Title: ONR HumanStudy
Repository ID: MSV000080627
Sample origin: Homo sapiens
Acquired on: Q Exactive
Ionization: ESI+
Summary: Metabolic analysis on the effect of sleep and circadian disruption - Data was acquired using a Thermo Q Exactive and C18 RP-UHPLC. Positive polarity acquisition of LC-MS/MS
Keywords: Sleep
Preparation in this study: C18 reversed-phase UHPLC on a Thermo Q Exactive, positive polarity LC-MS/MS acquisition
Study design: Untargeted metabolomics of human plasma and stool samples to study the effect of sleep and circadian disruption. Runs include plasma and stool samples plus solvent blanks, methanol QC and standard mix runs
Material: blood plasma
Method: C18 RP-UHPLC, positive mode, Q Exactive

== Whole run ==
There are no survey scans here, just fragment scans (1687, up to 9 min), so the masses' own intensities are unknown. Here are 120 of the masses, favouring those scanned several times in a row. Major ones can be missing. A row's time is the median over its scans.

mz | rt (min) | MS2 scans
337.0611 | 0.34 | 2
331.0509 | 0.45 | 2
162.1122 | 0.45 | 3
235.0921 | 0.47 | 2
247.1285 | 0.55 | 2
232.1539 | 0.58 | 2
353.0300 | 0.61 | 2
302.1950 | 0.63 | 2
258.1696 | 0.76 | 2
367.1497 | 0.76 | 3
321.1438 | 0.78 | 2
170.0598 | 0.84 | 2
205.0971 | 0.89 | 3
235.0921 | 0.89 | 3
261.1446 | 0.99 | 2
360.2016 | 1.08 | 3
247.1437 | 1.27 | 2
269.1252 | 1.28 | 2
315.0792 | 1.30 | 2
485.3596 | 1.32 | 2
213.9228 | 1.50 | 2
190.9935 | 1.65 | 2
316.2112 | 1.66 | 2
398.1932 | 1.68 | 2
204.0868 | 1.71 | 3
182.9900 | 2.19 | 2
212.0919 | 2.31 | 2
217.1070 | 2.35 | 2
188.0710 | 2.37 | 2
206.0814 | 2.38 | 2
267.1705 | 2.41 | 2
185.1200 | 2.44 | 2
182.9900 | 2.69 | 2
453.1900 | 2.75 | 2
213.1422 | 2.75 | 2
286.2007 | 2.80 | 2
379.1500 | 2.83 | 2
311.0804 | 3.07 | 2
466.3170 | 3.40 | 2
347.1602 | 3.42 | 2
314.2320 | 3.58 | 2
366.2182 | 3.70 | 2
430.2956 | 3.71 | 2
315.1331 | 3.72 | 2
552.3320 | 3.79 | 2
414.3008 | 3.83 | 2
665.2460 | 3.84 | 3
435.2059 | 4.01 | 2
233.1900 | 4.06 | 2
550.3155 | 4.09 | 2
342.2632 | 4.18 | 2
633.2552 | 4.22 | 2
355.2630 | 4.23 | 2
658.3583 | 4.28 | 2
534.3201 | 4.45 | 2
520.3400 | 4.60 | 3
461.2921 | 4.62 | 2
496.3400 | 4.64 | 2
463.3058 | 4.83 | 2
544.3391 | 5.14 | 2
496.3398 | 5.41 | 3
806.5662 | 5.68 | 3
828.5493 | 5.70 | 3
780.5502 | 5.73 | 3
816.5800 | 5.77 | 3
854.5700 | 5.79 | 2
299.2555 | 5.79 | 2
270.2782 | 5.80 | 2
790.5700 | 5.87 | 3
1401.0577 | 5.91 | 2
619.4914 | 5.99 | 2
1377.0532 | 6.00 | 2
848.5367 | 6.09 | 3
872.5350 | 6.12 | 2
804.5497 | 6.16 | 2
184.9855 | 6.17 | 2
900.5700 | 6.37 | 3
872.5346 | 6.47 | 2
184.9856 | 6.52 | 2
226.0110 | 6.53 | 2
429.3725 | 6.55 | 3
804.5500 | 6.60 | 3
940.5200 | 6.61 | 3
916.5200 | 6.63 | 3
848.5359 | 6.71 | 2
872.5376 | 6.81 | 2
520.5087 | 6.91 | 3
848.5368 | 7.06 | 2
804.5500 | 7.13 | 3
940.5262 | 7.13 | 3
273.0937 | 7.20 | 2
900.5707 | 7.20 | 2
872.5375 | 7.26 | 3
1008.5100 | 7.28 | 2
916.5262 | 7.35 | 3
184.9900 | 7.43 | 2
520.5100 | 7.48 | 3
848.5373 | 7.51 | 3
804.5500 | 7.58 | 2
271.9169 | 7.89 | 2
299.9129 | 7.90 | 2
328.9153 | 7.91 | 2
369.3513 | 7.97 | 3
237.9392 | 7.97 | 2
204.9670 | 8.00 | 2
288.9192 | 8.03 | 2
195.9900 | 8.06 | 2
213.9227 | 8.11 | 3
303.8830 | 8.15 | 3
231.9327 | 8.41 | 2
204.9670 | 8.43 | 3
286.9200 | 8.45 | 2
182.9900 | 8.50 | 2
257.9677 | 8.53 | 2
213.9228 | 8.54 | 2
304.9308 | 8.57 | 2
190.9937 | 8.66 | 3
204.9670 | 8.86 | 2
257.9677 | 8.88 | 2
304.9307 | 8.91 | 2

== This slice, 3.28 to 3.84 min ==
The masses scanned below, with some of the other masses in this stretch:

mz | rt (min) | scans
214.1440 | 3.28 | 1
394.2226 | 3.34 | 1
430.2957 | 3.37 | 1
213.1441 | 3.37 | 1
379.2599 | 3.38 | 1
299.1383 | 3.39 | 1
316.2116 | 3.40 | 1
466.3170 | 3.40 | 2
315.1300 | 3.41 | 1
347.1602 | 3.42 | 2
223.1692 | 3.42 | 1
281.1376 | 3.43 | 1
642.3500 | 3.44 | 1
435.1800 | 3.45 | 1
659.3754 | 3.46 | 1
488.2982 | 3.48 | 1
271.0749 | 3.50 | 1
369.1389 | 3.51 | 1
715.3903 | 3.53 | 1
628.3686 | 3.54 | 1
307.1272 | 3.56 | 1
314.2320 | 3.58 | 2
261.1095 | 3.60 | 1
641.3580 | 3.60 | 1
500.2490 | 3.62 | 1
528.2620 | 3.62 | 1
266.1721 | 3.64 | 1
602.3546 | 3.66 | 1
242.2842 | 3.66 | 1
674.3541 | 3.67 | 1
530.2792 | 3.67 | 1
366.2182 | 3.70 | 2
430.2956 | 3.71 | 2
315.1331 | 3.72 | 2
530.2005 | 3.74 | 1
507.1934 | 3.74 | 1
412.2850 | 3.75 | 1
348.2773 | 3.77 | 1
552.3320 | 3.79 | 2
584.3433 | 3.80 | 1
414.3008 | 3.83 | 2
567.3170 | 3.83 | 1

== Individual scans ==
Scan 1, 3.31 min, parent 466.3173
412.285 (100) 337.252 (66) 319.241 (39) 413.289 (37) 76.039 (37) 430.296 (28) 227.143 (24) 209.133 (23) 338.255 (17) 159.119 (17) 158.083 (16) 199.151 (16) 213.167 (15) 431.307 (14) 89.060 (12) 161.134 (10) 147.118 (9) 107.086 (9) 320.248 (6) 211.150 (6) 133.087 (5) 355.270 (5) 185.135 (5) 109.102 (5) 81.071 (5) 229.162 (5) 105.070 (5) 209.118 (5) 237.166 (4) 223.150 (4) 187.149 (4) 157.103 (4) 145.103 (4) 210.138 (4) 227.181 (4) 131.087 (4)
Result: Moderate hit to glycocholic acid, C1CC(C(C)CCC(=O)NCC(=O)O)C2(C)C(O)CC3C(C(O)CC4CC(O)CCC43C)C12; C26H43NO6 as [M+H]+. The formula is firmer than the structure. Belongs to Lipids and lipid-like molecules > Steroids and steroid derivatives.
Assigned peaks:
76.039 = C2H6NO2+
81.071 = C6H9+
105.070 = C8H9+
107.086 = C8H11+
109.102 = C8H13+
187.149 = C14H19+
209.133 = C16H17+
227.143 = C16H19O+
319.241 = C24H31+
337.252 = C24H33O+
412.285 = C26H38NO3+ (3 H2O lost)
430.296 = C26H40NO4+ (2 H2O lost)

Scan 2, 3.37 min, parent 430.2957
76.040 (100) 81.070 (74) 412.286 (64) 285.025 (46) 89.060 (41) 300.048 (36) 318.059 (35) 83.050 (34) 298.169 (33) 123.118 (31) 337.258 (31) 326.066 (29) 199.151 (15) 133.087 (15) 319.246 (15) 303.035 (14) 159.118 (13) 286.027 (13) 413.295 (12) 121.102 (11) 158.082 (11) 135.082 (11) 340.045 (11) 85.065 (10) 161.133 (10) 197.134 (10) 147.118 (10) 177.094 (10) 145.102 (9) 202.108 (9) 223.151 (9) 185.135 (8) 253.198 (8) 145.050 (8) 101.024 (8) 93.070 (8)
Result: Comes out with scan 1, and together they fit one molecule, C26H43NO6, as [M+H]+ there and [M+H-2H2O]+ here. Without that clue: [M+H-2H2O]+ of C26H43NO6; a weak lead is glycohyocholic acid, CC(CCC(=O)NCC(=O)O)C1CCC2C3C(O)C(O)C4CC(O)CCC4(C)C3CCC12C or something close to it.

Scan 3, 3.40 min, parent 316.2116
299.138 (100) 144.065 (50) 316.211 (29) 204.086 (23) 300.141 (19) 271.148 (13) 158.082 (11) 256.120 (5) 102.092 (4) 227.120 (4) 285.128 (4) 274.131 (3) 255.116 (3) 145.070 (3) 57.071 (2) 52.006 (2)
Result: Ion formula C16H30NO5+; adduct and structure open. A better scan would help confirm this. Much of the strong signal is not assigned to this ion.

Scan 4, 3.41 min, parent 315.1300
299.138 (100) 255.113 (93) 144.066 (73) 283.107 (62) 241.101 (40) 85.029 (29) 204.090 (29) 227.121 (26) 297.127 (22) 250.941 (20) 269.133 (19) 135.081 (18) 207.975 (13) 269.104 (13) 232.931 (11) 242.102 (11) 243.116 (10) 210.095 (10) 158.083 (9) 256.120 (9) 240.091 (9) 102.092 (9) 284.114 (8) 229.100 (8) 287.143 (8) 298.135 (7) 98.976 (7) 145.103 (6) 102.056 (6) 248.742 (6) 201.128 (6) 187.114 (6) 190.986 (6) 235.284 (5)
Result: Low-mass fragments fit 144.066 C6H10NO3+, 102.092 C5H12NO+, 102.056 C4H8NO2+, 85.029 C4H5O2+.

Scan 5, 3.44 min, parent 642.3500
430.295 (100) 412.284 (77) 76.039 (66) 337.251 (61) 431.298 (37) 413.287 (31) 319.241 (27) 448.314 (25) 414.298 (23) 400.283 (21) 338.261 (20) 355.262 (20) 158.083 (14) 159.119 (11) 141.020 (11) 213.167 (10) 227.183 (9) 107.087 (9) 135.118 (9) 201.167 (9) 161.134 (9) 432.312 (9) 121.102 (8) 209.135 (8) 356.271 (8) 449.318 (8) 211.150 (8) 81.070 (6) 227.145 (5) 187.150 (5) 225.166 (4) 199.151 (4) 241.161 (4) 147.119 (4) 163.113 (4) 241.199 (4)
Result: [M+H]+ of C32H51NO12; a weak lead is CC(CCC(=O)NCC(=O)O)C1CCC2C3C(O)CC4CC(OC5OC(C(=O)O)C(O)C(O)C5O)CCC4(C)C3CC(O)C12C or something close to it. (p = 0.52). Likely class: Steroids and steroid derivatives.
Chance of each structure for C32H51NO12 [M+H]+:
0.09 CC(CCC(=O)NCC(=O)O)C1CCC2C3C(O)CC4CC(OC5OC(C(=O)O)C(O)C(O)C5O)CCC4(C)C3CC(O)C12C
0.04 CC(CCC(=O)NCC(=O)O)C1CCC2C3CCC4CC(OC5OC(C(=O)O)C(O)C(O)C5O)CC(O)C4(C)C3CC(O)C12C
0.03 CC(CCC(=O)NCC(=O)O)C1CCC2C3C(O)CC4CC(O)CCC4(C)C3CC(OC3OC(C(=O)O)C(O)C(O)C3O)C12C (in silico)
0.84 other
Assigned peaks:
76.039 = C2H6NO2+
81.070 = C6H9+
319.241 = C24H31+
337.251 = C24H33O+
338.261 = C24H34O+•
355.262 = C24H35O2+
400.283 = C25H38NO3+
412.284 = C26H38NO3+
414.298 = C26H40NO3+
430.295 = C26H40NO4+
432.312 = C26H42NO4+

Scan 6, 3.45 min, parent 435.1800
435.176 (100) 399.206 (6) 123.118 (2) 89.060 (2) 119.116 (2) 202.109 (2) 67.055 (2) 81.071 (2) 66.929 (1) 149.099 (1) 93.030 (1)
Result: Low-mass fragments fit 89.060 C4H9O2+, 81.071 C6H9+, 67.055 C5H7+. Often a marker: 89.060 (polyethylene glycol unit); isomers are possible.

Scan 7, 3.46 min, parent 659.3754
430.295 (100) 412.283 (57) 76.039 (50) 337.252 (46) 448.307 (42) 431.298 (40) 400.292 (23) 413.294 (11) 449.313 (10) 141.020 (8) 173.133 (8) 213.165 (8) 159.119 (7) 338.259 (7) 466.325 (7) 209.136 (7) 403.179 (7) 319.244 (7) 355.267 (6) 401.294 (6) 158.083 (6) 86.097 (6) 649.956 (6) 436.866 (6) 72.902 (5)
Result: Comes out with scan 5, and the two masses fit one molecule, C32H51NO12, as [M+H]+ there and [M+NH4]+ here. So this ion is probably C32H55N2O12+.
Chance of each structure for C32H51NO12 [M+NH4]+:
0.05 CC(CCC(=O)NCC(=O)O)C1CCC2C3CCC4CC(OC5OC(C(=O)O)C(O)C(O)C5O)CC(O)C4(C)C3CC(O)C12C
0.04 CC(CCC(=O)NCC(=O)O)C1CCC2C3C(O)CC4CC(OC5OC(C(=O)O)C(O)C(O)C5O)CCC4(C)C3CC(O)C12C
0.03 CC(CCC(=O)NCC(=O)O)C1CCC2C3C(OC4OC(C(=O)O)C(O)C(O)C4O)C(O)C4CC(O)CCC4(C)C3CCC12C (in silico)
0.88 other
Assigned peaks:
76.039 = C2H6NO2+
86.097 = C5H12N+
173.133 = C13H17+
213.165 = C16H21+
319.244 = C24H31+
337.252 = C24H33O+
403.179 = C15H31O12+
412.283 = C23H40O6+•
413.294 = C26H39NO3+•
430.295 = C26H40NO4+
448.307 = C26H42NO5+

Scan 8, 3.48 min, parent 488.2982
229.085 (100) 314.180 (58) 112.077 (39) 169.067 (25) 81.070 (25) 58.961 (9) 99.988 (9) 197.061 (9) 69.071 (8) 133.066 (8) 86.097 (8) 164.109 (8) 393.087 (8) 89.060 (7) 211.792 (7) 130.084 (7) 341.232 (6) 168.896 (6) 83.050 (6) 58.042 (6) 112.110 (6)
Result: Comes out with scan 1, and together they fit one molecule, C26H43NO6, as [M+H]+ there and [M+Na]+ here. Tentatively glycocholic acid, CC(CCC(=O)NCC(=O)O)C1CCC2C3C(O)CC4CC(O)CCC4(C)C3CC(O)C12C (C26H43NO6, [M+Na]+). (p = 0.51). Likely class: Steroids and steroid derivatives. This ion alone may not settle the call.
Assigned peaks:
69.071 = C5H9+
81.070 = C6H9+
83.050 = C5H7O+
86.097 = C5H12N+
229.085 = C14H13O3+
341.232 = C19H33O5+

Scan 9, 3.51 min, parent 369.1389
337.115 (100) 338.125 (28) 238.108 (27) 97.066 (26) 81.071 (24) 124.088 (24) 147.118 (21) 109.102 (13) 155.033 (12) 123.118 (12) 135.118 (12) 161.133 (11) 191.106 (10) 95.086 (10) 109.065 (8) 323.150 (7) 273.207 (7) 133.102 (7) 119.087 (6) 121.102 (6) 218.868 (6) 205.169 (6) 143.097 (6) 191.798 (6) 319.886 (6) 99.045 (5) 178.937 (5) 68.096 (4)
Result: Low-mass fragments fit 135.118 C10H15+, 121.102 C9H13+, 109.102 C8H13+, 109.065 C7H9O+, 99.045 C5H7O2+, 97.066 C6H9O+, 95.086 C7H11+, 81.071 C6H9+.

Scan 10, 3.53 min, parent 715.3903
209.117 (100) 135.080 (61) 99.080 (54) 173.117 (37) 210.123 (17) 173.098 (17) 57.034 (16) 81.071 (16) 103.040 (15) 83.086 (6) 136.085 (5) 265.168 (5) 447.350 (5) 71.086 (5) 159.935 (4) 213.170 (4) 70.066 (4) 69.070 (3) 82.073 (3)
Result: Low-mass fragments fit 83.086 C6H11+, 81.071 C6H9+, 57.034 C3H5O+.

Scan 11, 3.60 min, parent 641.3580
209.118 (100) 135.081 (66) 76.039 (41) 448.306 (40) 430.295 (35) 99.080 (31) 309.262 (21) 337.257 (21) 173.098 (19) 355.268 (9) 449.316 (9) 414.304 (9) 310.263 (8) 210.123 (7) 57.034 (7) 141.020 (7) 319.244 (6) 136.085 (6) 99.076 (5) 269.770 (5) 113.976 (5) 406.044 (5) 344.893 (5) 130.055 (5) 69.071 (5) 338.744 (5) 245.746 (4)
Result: Low-mass fragments fit 135.081 C9H11O+, 76.039 C2H6NO2+, 57.034 C3H5O+.

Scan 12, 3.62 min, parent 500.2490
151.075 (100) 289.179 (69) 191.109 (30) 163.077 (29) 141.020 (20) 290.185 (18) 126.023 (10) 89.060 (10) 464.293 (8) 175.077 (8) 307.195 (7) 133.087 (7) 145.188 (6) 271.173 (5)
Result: Likely formula C24H34O10 ([M+NH4]+, ion C24H38NO10+). A better scan would help confirm this. (p = 0.92).
Assigned peaks:
89.060 = C4H9O2+
133.087 = C6H13O3+
151.075 = C9H11O2+
289.179 = C18H25O3+

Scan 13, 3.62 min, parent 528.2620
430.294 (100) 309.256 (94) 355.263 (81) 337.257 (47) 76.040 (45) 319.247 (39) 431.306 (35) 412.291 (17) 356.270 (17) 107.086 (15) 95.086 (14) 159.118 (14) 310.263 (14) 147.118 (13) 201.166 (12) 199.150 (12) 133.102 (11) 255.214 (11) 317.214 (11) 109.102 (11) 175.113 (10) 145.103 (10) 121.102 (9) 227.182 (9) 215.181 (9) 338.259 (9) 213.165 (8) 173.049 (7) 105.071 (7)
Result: Likely formula C26H41NO8S ([M+H]+, ion C26H42NO8S+). (p = 0.81). Likely class: Steroids and steroid derivatives.
Chance of each structure for C26H41NO8S [M+H]+:
0.12 CC(CCC(=O)NCC(=O)O)C1CCC2C3CCC4CC(OS(=O)(=O)O)CCC4(C)C3CC(=O)C12C (in silico)
0.88 other
Assigned peaks:
76.040 = C2H6NO2+
95.086 = C7H11+
105.071 = C8H9+
107.086 = C8H11+
121.102 = C9H13+
199.150 = C12H23S+
213.165 = C16H21+
227.182 = C14H27S+
255.214 = C16H31S+
309.256 = C23H33+
317.214 = C17H33O3S+
355.263 = C24H35O2+
356.270 = C24H36O2+•
430.294 = C26H40NO4+ (H2O4S lost)

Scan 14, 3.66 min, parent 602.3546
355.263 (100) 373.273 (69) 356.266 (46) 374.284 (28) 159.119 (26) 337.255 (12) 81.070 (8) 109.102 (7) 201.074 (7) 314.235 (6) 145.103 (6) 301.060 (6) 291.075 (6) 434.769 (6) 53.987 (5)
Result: Ion formula C30H52NO11+; adduct and structure open.

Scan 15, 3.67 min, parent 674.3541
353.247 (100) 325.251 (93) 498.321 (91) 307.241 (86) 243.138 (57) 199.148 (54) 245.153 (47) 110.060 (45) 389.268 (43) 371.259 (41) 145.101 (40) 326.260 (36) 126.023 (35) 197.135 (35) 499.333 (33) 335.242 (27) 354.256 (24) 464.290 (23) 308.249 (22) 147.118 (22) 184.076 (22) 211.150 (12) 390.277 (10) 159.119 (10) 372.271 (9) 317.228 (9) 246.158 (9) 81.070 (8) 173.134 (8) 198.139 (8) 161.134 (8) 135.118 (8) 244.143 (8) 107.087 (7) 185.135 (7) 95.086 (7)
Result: Losses from the precursor: C6H8O6 to 498.321. Low-mass fragments fit 145.101 C11H13+, 95.086 C7H11+, 81.070 C6H9+.

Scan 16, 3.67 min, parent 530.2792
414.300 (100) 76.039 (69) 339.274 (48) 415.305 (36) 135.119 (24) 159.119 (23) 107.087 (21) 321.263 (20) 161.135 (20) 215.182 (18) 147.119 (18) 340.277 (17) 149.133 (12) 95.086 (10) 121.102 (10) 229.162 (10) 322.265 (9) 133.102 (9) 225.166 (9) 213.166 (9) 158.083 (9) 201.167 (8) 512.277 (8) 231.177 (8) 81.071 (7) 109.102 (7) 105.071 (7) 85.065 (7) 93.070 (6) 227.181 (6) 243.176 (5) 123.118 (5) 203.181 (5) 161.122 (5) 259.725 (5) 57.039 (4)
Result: [M+H]+ of C26H43NO8S; a weak lead is CC(CCC(=O)NCC(=O)O)C1CCC2C3C(O)CC4CC(OS(=O)(=O)O)CCC4(C)C3CCC12C or something close to it. (p = 0.51). Likely class: Steroids and steroid derivatives.
Assigned peaks:
76.039 = C2H6NO2+
81.071 = C6H9+
85.065 = C5H9O+
93.070 = C7H9+
95.086 = C7H11+
105.071 = C8H9+
109.102 = C8H13+
133.102 = C10H13+
149.133 = C11H17+
161.135 = C9H21S+
201.167 = C12H25S+
213.166 = C13H25S+
215.182 = C13H27S+
225.166 = C14H25S+
229.162 = C13H25OS+
231.177 = C13H27OS+

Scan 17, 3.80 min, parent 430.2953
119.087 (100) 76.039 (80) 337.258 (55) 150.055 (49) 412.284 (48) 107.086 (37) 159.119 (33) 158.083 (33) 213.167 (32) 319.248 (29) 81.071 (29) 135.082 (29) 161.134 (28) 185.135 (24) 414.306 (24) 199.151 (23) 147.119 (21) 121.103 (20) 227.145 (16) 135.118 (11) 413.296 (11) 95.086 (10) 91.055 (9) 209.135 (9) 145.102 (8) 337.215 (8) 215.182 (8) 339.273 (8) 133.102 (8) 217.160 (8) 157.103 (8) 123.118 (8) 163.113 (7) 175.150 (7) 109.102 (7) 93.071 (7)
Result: Ion formula C26H40NO4+; adduct and structure open. A better scan would help confirm this.

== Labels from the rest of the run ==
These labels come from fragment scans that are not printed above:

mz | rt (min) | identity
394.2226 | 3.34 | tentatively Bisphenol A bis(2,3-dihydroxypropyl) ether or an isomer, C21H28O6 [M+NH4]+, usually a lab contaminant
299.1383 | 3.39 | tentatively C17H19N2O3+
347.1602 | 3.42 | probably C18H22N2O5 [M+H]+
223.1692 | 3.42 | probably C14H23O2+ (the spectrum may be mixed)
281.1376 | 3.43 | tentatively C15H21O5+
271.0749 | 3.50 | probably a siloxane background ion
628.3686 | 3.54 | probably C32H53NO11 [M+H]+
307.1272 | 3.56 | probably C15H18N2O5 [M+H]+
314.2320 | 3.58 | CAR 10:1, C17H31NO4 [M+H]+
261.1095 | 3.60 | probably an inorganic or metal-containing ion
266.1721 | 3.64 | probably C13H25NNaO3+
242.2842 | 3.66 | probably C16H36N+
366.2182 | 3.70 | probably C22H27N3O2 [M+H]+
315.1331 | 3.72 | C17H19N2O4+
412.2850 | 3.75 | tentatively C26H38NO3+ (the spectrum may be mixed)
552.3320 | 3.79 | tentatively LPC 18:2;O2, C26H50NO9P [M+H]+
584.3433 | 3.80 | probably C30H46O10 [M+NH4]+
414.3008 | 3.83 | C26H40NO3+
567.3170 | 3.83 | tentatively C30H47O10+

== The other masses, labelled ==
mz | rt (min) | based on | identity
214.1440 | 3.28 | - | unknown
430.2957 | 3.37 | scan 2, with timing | tentatively glycohyocholic acid or an isomer, C26H43NO6 [M+H-2H2O]+, though it may just be [M+H-2H2O]+ of the molecule that gives 466.3170 (tentatively glycocholic acid or an isomer)
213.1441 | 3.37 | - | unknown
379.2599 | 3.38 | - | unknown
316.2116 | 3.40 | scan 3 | probably C16H30NO5+ (the spectrum may be mixed)
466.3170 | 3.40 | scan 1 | tentatively glycocholic acid or an isomer, C26H43NO6 [M+H]+
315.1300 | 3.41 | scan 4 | unknown
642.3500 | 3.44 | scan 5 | tentatively CC(CCC(=O)NCC(=O)O)C1CCC2C3C(O)CC4CC(OC5OC(C(=O)O)C(O)C(O)C5O)CCC4(C)C3CC(O)C12C or an isomer, C32H51NO12 [M+H]+
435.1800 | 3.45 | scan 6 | unknown
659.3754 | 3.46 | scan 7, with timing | probably [M+NH4]+ of the molecule that gives 642.3500 (C32H51NO12)
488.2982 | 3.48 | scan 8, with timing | probably [M+Na]+ of the molecule that gives 466.3170 (tentatively glycocholic acid or an isomer)
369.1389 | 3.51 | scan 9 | unknown
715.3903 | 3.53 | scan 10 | unknown
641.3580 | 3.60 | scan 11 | unknown
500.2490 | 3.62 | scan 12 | probably C24H34O10 [M+NH4]+
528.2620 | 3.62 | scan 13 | probably C26H41NO8S [M+H]+
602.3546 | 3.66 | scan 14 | probably C30H52NO11+
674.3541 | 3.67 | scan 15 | unknown
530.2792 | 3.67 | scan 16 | tentatively CC(CCC(=O)NCC(=O)O)C1CCC2C3C(O)CC4CC(OS(=O)(=O)O)CCC4(C)C3CCC12C or an isomer, C26H43NO8S [M+H]+
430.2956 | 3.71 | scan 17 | probably C26H40NO4+
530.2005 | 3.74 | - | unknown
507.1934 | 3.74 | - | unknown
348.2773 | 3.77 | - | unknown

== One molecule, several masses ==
- At 3.40 min, 2 masses probably come from one molecule, tentatively glycocholic acid or an isomer (C26H43NO6): 466.3170 [M+H]+ and 488.2982 [M+Na]+.
- At 3.44 min, 2 masses probably come from one molecule, tentatively CC(CCC(=O)NCC(=O)O)C1CCC2C3C(O)CC4CC(OC5OC(C(=O)O)C(O)C(O)C5O)CCC4(C)C3CC(O)C12C or an isomer (C32H51NO12): 642.3500 [M+H]+ and 659.3754 [M+NH4]+.